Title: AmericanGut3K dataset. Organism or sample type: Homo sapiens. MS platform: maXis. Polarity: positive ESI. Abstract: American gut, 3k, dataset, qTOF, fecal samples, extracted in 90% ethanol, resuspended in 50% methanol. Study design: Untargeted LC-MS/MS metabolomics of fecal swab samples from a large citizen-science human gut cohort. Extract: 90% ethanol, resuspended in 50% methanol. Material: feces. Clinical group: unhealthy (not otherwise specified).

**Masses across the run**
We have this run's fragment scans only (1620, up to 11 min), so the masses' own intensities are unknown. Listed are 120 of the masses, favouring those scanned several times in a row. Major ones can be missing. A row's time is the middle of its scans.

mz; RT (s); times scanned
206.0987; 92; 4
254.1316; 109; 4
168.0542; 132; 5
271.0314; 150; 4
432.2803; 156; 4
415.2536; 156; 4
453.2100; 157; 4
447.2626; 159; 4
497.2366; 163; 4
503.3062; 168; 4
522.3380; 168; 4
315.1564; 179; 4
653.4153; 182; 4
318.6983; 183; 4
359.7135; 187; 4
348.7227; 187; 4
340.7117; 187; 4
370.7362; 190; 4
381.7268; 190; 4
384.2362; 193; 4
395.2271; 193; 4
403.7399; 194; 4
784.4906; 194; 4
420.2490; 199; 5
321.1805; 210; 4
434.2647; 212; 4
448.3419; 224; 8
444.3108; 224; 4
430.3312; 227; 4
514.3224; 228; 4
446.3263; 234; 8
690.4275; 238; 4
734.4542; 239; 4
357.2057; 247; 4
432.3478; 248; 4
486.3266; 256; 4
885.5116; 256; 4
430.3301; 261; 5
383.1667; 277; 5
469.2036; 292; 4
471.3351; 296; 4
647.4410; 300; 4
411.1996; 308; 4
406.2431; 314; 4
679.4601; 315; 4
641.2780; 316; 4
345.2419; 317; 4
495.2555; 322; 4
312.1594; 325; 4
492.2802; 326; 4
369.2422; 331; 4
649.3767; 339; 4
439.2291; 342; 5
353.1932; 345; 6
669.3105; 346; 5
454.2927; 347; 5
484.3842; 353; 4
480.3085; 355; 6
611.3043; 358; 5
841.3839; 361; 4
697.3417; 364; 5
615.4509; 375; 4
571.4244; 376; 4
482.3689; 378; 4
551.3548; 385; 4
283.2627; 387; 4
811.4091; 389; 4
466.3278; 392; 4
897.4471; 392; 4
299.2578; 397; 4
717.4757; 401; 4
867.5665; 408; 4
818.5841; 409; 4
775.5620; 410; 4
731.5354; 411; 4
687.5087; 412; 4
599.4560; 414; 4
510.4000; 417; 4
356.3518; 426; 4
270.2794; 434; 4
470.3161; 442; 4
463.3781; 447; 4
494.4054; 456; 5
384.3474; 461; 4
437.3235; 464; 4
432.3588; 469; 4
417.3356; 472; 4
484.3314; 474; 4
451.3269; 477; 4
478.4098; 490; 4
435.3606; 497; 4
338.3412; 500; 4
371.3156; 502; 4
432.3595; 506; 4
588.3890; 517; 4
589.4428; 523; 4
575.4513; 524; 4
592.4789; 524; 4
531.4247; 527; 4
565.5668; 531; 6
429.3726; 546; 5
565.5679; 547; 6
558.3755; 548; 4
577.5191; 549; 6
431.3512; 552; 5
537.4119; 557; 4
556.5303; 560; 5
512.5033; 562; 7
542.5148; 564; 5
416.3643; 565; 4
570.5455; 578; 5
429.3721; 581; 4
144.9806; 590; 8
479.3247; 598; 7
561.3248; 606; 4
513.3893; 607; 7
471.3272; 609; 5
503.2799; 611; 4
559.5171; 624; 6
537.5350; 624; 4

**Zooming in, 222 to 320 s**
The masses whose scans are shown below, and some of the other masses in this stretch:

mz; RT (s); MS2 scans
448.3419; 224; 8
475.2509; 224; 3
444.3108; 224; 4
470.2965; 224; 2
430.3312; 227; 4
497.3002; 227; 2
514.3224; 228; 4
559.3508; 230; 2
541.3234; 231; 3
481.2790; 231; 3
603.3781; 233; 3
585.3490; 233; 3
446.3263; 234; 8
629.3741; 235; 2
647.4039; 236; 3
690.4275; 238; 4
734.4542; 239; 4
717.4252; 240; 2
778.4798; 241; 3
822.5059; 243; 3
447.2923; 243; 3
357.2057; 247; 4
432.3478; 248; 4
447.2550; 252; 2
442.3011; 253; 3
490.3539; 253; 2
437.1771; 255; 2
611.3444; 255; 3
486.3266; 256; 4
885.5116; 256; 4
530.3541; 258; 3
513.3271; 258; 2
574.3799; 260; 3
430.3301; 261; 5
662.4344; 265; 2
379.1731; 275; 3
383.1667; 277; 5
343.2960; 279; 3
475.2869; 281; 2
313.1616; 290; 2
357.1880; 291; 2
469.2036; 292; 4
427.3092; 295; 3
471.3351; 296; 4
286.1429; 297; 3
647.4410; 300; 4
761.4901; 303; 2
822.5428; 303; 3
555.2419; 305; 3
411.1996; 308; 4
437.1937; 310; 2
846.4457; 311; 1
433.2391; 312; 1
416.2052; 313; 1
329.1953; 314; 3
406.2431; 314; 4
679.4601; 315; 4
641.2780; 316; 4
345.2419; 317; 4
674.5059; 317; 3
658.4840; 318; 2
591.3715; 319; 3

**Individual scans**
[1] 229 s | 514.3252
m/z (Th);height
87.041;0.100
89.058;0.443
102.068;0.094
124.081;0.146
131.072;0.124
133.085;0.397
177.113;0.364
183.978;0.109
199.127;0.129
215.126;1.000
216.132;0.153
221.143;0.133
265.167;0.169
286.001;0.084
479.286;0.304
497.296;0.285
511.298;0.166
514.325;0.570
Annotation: Best ion formula, uncertain: C23H48NO11+. This scan alone may not settle the call.
Peaks: 133.085: C6H13O3+ | 215.126: C11H19O4+ | 265.167: C15H23NO3+• | 479.286: C23H43O10+ | 497.296: C23H45O11+ | 514.325: C23H48NO11+ (precursor)
Candidates for C23H44O11 [M+NH4]+, with the chance of each: O=C(O)CCCCCCCC(=O)OCCOCCOCCOCCOCCOCCOCCO (in silico) (10%) | O=C(CCCCCCCC(=O)OCCOCCOCCOCCO)OCCOCCOCCO (in silico) (4%) | none of these (86%)

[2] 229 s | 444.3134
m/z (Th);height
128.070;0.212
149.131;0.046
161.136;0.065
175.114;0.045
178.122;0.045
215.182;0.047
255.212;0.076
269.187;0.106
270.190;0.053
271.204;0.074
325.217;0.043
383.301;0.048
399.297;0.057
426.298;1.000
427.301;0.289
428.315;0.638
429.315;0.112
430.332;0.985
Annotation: Best ion formula, uncertain: C27H42NO4+. This scan alone may not settle the call.

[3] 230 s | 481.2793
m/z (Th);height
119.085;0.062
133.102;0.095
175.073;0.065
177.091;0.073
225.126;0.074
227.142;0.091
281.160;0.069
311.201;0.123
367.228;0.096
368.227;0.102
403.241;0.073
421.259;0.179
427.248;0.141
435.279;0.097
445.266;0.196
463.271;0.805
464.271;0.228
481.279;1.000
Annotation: Likely formula C26H40O8 ([M+H]+, ion C26H41O8+). This scan alone may not settle the call.
Peaks: 119.085: C9H11+ | 133.102: C10H13+ | 177.091: C11H13O2+ | 225.126: C16H17O+ | 227.142: C16H19O+ | 281.160: C12H25O7+ | 367.228: C24H31O3+ | 421.259: C24H37O6+ | 427.248: C26H35O5+ | 463.271: C26H39O7+ | 481.279: C26H41O8+ (precursor)

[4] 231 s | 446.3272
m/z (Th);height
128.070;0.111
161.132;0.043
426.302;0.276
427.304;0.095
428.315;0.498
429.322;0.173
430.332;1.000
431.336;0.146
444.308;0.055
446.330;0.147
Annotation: The ion is C27H44NO4+.

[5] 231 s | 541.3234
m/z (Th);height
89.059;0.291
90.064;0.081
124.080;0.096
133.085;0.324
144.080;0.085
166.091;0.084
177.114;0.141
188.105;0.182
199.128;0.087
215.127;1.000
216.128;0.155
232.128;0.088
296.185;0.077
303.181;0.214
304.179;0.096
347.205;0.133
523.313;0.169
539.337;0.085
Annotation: Likely formula C25H48O12 ([M+H]+, ion C25H49O12+). This scan alone may not settle the call.
Peaks: 89.059: C4H9O2+ | 133.085: C6H13O3+ | 215.127: C11H19O4+ | 303.181: C15H27O6+ | 347.205: C17H31O7+ | 523.313: C25H47O11+
Candidates for C25H48O12 [M+H]+, with the chance of each: O=C(O)CCCCCCCC(=O)OCCOCCOCCOCCOCCOCCOCCOCCO (in silico) (15%) | none of these (85%)

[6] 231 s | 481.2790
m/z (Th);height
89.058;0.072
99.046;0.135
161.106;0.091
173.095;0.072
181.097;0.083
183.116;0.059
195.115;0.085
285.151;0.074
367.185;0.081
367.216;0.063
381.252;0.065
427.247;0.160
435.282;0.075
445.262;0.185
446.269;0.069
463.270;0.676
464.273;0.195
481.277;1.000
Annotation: Best ion formula, uncertain: C26H41O8+. This scan alone may not settle the call.

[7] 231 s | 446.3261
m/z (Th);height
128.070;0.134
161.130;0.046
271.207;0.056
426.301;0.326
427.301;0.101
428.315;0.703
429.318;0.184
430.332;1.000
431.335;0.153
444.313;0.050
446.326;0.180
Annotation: The ion is C27H44NO4+.

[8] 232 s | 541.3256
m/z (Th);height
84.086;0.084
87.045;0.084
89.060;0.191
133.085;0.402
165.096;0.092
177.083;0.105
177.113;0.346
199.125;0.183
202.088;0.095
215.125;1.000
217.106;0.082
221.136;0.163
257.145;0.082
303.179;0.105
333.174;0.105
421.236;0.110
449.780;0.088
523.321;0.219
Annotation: Best ion formula, uncertain: C25H49O12+. This scan alone may not settle the call. Much of the strong signal is not assigned to this ion.

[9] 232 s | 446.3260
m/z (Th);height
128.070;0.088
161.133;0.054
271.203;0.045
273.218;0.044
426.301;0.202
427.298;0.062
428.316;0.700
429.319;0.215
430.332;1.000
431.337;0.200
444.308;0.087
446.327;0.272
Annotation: The ion is C27H44NO4+.

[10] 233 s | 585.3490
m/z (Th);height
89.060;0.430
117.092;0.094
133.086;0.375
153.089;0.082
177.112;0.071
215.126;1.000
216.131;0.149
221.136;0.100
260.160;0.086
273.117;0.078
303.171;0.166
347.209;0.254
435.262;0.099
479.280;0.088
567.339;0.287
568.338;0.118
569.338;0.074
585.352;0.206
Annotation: Best ion formula, uncertain: C27H53O13+. This scan alone may not settle the call.

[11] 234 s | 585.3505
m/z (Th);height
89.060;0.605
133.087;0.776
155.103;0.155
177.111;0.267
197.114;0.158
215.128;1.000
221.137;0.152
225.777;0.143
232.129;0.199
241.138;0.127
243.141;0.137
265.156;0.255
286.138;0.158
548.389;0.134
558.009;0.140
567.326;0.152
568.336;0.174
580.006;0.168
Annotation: Best ion formula, uncertain: C27H53O13+.

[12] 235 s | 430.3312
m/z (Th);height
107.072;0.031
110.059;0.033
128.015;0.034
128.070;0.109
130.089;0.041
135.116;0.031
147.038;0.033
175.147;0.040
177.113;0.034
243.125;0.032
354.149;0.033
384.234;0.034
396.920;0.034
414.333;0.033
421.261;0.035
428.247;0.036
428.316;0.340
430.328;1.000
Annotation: Best ion formula, uncertain: C27H44NO3+.

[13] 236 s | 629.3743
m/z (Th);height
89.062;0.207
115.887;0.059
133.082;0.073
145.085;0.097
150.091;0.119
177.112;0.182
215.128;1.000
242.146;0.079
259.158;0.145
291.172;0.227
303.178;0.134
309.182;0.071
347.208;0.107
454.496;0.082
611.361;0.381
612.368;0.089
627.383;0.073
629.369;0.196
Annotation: Best ion formula, uncertain: C29H57O14+.
Peaks: 145.085: C7H13O3+ | 177.112: C8H17O4+ | 215.128: C11H19O4+ | 291.172: C21H23O+ | 303.178: C15H27O6+ | 309.182: C21H25O2+ | 347.208: C17H31O7+ | 611.361: C29H55O13+ | 629.369: C29H57O14+ (precursor)
Candidates for C29H56O14 [M+H]+, with the chance of each: C#CCOCCOCCOCCOCCOCCOCCOCCOCCOCCOCCOCCOCCOCCO (38%) | none of these (62%)

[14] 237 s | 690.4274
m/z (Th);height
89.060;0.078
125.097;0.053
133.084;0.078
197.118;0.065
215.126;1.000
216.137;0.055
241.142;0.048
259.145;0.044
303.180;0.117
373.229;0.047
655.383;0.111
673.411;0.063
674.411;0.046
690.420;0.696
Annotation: Small ions: 125.097 C8H13O+, 89.060 C4H9O2+. Formula: undetermined. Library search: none.

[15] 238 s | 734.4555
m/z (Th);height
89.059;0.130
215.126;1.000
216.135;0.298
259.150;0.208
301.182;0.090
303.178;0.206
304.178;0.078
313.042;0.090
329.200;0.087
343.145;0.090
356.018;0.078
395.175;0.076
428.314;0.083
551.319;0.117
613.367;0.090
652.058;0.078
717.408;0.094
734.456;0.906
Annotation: Likely formula C33H64O16 ([M+NH4]+, ion C33H68NO16+). This scan alone may not settle the call.
Peaks: 89.059: C4H9O2+ | 215.126: C11H19O4+ | 303.178: C15H27O6+ | 734.456: C33H68NO16+ (precursor)
Candidates for C33H64O16 [M+NH4]+, with the chance of each: O=C(O)CCCCCCCC(=O)OCCOCCOCCOCCOCCOCCOCCOCCOCCOCCOCCOCCO (in silico) (16%) | none of these (84%)

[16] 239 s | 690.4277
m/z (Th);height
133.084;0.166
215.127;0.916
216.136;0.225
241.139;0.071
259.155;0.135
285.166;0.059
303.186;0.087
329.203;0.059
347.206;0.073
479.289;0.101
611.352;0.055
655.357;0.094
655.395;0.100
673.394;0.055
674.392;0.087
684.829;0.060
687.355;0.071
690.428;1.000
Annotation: Likely formula C31H60O15 ([M+NH4]+, ion C31H64NO15+). This scan alone may not settle the call.
Peaks: 215.127: C11H19O4+ | 259.155: C16H21NO2+• | 347.206: C17H31O7+ | 674.392: C30H60NO15+ | 690.428: C31H64NO15+ (precursor)
Candidates for C31H60O15 [M+NH4]+, with the chance of each: O=C(O)CCCCCCCC(=O)OCCOCCOCCOCCOCCOCCOCCOCCOCCOCCOCCO (in silico) (16%) | none of these (84%)

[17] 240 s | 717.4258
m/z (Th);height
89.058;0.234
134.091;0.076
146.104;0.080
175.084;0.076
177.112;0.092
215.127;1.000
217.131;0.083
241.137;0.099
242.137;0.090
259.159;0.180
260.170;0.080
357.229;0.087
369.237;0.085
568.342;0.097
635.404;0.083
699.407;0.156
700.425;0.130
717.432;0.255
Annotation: Appears at about the same time as scan 15, and together they fit one molecule, C33H64O16, as [M+NH4]+ there and [M+H]+ here. The ion is then C33H65O16+.
Peaks: 177.112: C8H17O4+ | 215.127: C11H19O4+ | 357.229: C19H33O6+ | 717.432: C33H65O16+ (precursor)
Candidates for C33H64O16 [M+H]+, with the chance of each: O=C(O)CCCCCCCC(=O)OCCOCCOCCOCCOCCOCCOCCOCCOCCOCCOCCOCCO (in silico) (7%) | O=C(CCCCCCCC(=O)OCCOCCOCCOCCOCCOCCO)OCCOCCOCCOCCOCCOCCO (in silico) (3%) | none of these (90%)

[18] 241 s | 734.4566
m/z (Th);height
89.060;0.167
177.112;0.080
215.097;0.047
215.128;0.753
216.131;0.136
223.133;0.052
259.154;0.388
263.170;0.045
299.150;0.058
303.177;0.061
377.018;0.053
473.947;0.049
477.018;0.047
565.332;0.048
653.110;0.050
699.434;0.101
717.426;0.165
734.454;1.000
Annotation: Likely formula C33H64O16 ([M+NH4]+, ion C33H68NO16+). This scan alone may not settle the call.
Peaks: 89.060: C4H9O2+ | 177.112: C8H17O4+ | 215.128: C11H19O4+ | 223.133: C13H19O3+ | 259.154: C13H23O5+ | 717.426: C33H65O16+ | 734.454: C33H68NO16+ (precursor)
Candidates for C33H64O16 [M+NH4]+, with the chance of each: O=C(O)CCCCCCCC(=O)OCCOCCOCCOCCOCCOCCOCCOCCOCCOCCOCCOCCO (in silico) (16%) | none of these (84%)

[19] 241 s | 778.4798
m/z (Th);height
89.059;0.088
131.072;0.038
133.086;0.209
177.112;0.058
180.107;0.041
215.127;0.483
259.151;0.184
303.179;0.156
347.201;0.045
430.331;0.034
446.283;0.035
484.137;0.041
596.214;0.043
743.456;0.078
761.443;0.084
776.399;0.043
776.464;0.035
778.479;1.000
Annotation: Likely formula C35H68O17 ([M+NH4]+, ion C35H72NO17+). This scan alone may not settle the call.
Peaks: 89.059: C4H9O2+ | 133.086: C6H13O3+ | 177.112: C8H17O4+ | 215.127: C11H19O4+ | 303.179: C15H27O6+ | 347.201: C24H27O2+ | 778.479: C35H72NO17+ (precursor)
Candidates for C35H68O17 [M+NH4]+, with the chance of each: O=C(O)CCCCCCCC(=O)OCCOCCOCCOCCOCCOCCOCCOCCOCCOCCOCCOCCOCCO (in silico) (16%) | none of these (84%)

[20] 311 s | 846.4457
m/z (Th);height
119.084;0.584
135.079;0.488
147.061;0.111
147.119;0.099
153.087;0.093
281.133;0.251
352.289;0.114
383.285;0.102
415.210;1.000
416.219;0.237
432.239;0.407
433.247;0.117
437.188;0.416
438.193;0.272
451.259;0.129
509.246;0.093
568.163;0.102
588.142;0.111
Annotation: Best ion formula, uncertain: C48H64NO12+. This ion alone may not settle the call.
Peaks: 281.133: C22H17+ | 415.210: C24H31O6+ | 432.239: C24H34NO6+ | 433.247: C24H35NO6+• | 437.188: C33H25O+ | 438.193: C25H28NO6+

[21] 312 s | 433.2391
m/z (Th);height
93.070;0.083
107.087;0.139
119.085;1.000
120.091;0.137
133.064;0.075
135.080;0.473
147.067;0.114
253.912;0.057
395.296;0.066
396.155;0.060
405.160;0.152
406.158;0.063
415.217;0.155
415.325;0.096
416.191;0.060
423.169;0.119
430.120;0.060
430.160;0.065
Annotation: Small ions: 119.085 C9H11+, 93.070 C7H9+. Formula: undetermined. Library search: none.

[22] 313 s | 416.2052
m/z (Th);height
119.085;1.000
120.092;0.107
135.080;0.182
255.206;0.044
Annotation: Best ion formula, uncertain: C23H30NO6+.
Peaks: 119.085: C9H11+ | 135.080: C9H11O+

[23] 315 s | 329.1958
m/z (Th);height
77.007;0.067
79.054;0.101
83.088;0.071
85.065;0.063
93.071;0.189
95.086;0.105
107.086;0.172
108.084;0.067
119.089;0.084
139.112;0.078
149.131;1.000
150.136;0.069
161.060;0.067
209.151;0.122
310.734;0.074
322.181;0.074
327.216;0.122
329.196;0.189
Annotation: The ion is C17H29O6+. This scan alone may not settle the call. Much of the strong signal is not assigned to this ion.

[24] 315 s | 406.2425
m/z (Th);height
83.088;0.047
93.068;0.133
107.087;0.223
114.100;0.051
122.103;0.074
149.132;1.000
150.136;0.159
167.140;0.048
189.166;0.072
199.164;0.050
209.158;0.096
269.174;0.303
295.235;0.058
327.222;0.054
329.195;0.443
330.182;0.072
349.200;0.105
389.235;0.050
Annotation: Best ion formula, uncertain: C19H36NO8+. This scan alone may not settle the call.
Peaks: 149.132: C11H17+ | 269.174: C15H25O4+ | 329.195: C17H29O6+

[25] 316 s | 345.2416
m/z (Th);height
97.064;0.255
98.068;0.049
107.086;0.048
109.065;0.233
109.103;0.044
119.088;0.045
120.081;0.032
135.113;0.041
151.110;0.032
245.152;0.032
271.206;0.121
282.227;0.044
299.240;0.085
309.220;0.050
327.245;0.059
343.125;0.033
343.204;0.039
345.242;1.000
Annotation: Losses from the precursor: 2 H2O to 309.220. Small ions: 120.081 C8H10N+, 109.065 C7H9O+, 107.086 C8H11+. Formula: undetermined. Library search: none.

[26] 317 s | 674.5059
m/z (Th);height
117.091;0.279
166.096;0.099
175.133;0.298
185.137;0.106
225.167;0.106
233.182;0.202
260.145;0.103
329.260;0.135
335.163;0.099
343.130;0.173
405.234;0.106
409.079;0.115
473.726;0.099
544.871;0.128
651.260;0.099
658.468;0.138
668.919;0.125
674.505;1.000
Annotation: The ion is C33H72NO12+. This scan alone may not settle the call.

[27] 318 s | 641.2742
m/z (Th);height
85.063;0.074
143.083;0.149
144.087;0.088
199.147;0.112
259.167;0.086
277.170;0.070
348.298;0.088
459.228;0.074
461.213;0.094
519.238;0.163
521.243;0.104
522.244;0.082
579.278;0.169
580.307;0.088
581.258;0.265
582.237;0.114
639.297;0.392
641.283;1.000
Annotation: Formula: undetermined. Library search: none.

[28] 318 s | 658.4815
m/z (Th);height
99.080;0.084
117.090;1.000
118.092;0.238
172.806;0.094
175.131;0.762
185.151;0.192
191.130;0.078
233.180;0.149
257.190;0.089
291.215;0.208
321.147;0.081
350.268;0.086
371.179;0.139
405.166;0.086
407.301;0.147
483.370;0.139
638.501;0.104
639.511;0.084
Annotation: Candidate ion formulas, none certain: C35H68N3O6S+ 0.18. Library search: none.

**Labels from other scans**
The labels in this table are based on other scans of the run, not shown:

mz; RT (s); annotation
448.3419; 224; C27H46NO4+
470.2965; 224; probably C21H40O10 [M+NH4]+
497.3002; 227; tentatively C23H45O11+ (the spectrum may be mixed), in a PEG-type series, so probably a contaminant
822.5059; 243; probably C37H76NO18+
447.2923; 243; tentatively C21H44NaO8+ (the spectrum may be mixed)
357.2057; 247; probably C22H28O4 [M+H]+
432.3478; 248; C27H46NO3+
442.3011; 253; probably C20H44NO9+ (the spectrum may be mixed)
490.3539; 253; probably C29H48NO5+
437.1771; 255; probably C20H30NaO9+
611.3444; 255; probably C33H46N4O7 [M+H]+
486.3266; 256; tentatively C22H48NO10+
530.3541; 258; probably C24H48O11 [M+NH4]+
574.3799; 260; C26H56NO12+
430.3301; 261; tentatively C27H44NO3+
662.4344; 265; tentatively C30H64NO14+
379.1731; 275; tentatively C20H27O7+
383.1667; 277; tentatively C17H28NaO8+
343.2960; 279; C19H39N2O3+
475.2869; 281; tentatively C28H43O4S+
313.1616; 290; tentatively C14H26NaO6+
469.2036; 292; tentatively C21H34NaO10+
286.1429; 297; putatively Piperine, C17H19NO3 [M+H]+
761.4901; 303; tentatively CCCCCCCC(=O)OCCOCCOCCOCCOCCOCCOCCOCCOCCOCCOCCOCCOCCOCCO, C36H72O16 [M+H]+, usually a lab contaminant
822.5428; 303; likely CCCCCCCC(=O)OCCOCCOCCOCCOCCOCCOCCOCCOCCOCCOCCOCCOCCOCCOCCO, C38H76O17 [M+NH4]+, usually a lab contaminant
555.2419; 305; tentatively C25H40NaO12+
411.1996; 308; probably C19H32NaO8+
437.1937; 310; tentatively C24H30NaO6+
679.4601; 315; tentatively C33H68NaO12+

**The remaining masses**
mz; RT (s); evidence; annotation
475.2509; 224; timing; probably [M+Na]+ of the molecule that gives 470.2965 (C21H40O10)
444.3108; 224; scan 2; tentatively C27H42NO4+
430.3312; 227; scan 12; tentatively C27H44NO3+
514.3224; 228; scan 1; tentatively C23H48NO11+
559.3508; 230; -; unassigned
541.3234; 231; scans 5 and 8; probably C25H48O12 [M+H]+, in a PEG-type series, so probably a contaminant
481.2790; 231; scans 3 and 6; probably C26H40O8 [M+H]+
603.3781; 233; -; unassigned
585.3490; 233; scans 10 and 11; tentatively C27H53O13+, in a PEG-type series, so probably a contaminant
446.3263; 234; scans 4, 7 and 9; probably C27H44NO4+
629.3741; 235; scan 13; tentatively C29H57O14+, in a PEG-type series, so probably a contaminant
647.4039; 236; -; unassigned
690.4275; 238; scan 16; probably C31H60O15 [M+NH4]+
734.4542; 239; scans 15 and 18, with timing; probably [M+NH4]+ of the molecule that gives 717.4252 (C33H64O16), in a PEG-type series, so probably a contaminant
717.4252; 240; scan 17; probably C33H64O16 [M+H]+, in a PEG-type series, so probably a contaminant
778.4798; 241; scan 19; probably C35H68O17 [M+NH4]+
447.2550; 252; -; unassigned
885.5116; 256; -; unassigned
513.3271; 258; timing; probably [M+H]+ of the molecule that gives 530.3541 (C24H48O11)
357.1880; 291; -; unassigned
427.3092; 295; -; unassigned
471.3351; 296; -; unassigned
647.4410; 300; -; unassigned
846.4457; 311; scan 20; tentatively C48H64NO12+
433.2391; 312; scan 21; unassigned
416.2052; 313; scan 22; tentatively C23H30NO6+
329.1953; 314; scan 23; probably C17H29O6+ (the spectrum may be mixed)
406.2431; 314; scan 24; tentatively C19H36NO8+
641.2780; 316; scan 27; unassigned
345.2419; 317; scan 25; unassigned
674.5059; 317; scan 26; probably C33H72NO12+
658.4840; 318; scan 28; unassigned
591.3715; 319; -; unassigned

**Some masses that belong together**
- At 224 s, 2 masses probably come from one molecule, C21H40O10: 470.2965 [M+NH4]+ and 475.2509 [M+Na]+.
- At 240 s, 2 masses probably come from one molecule, C33H64O16, in a PEG-type series, so probably a contaminant: 717.4252 [M+H]+ and 734.4542 [M+NH4]+.
- At 258 s, 2 masses probably come from one molecule, C24H48O11: 530.3541 [M+NH4]+ and 513.3271 [M+H]+.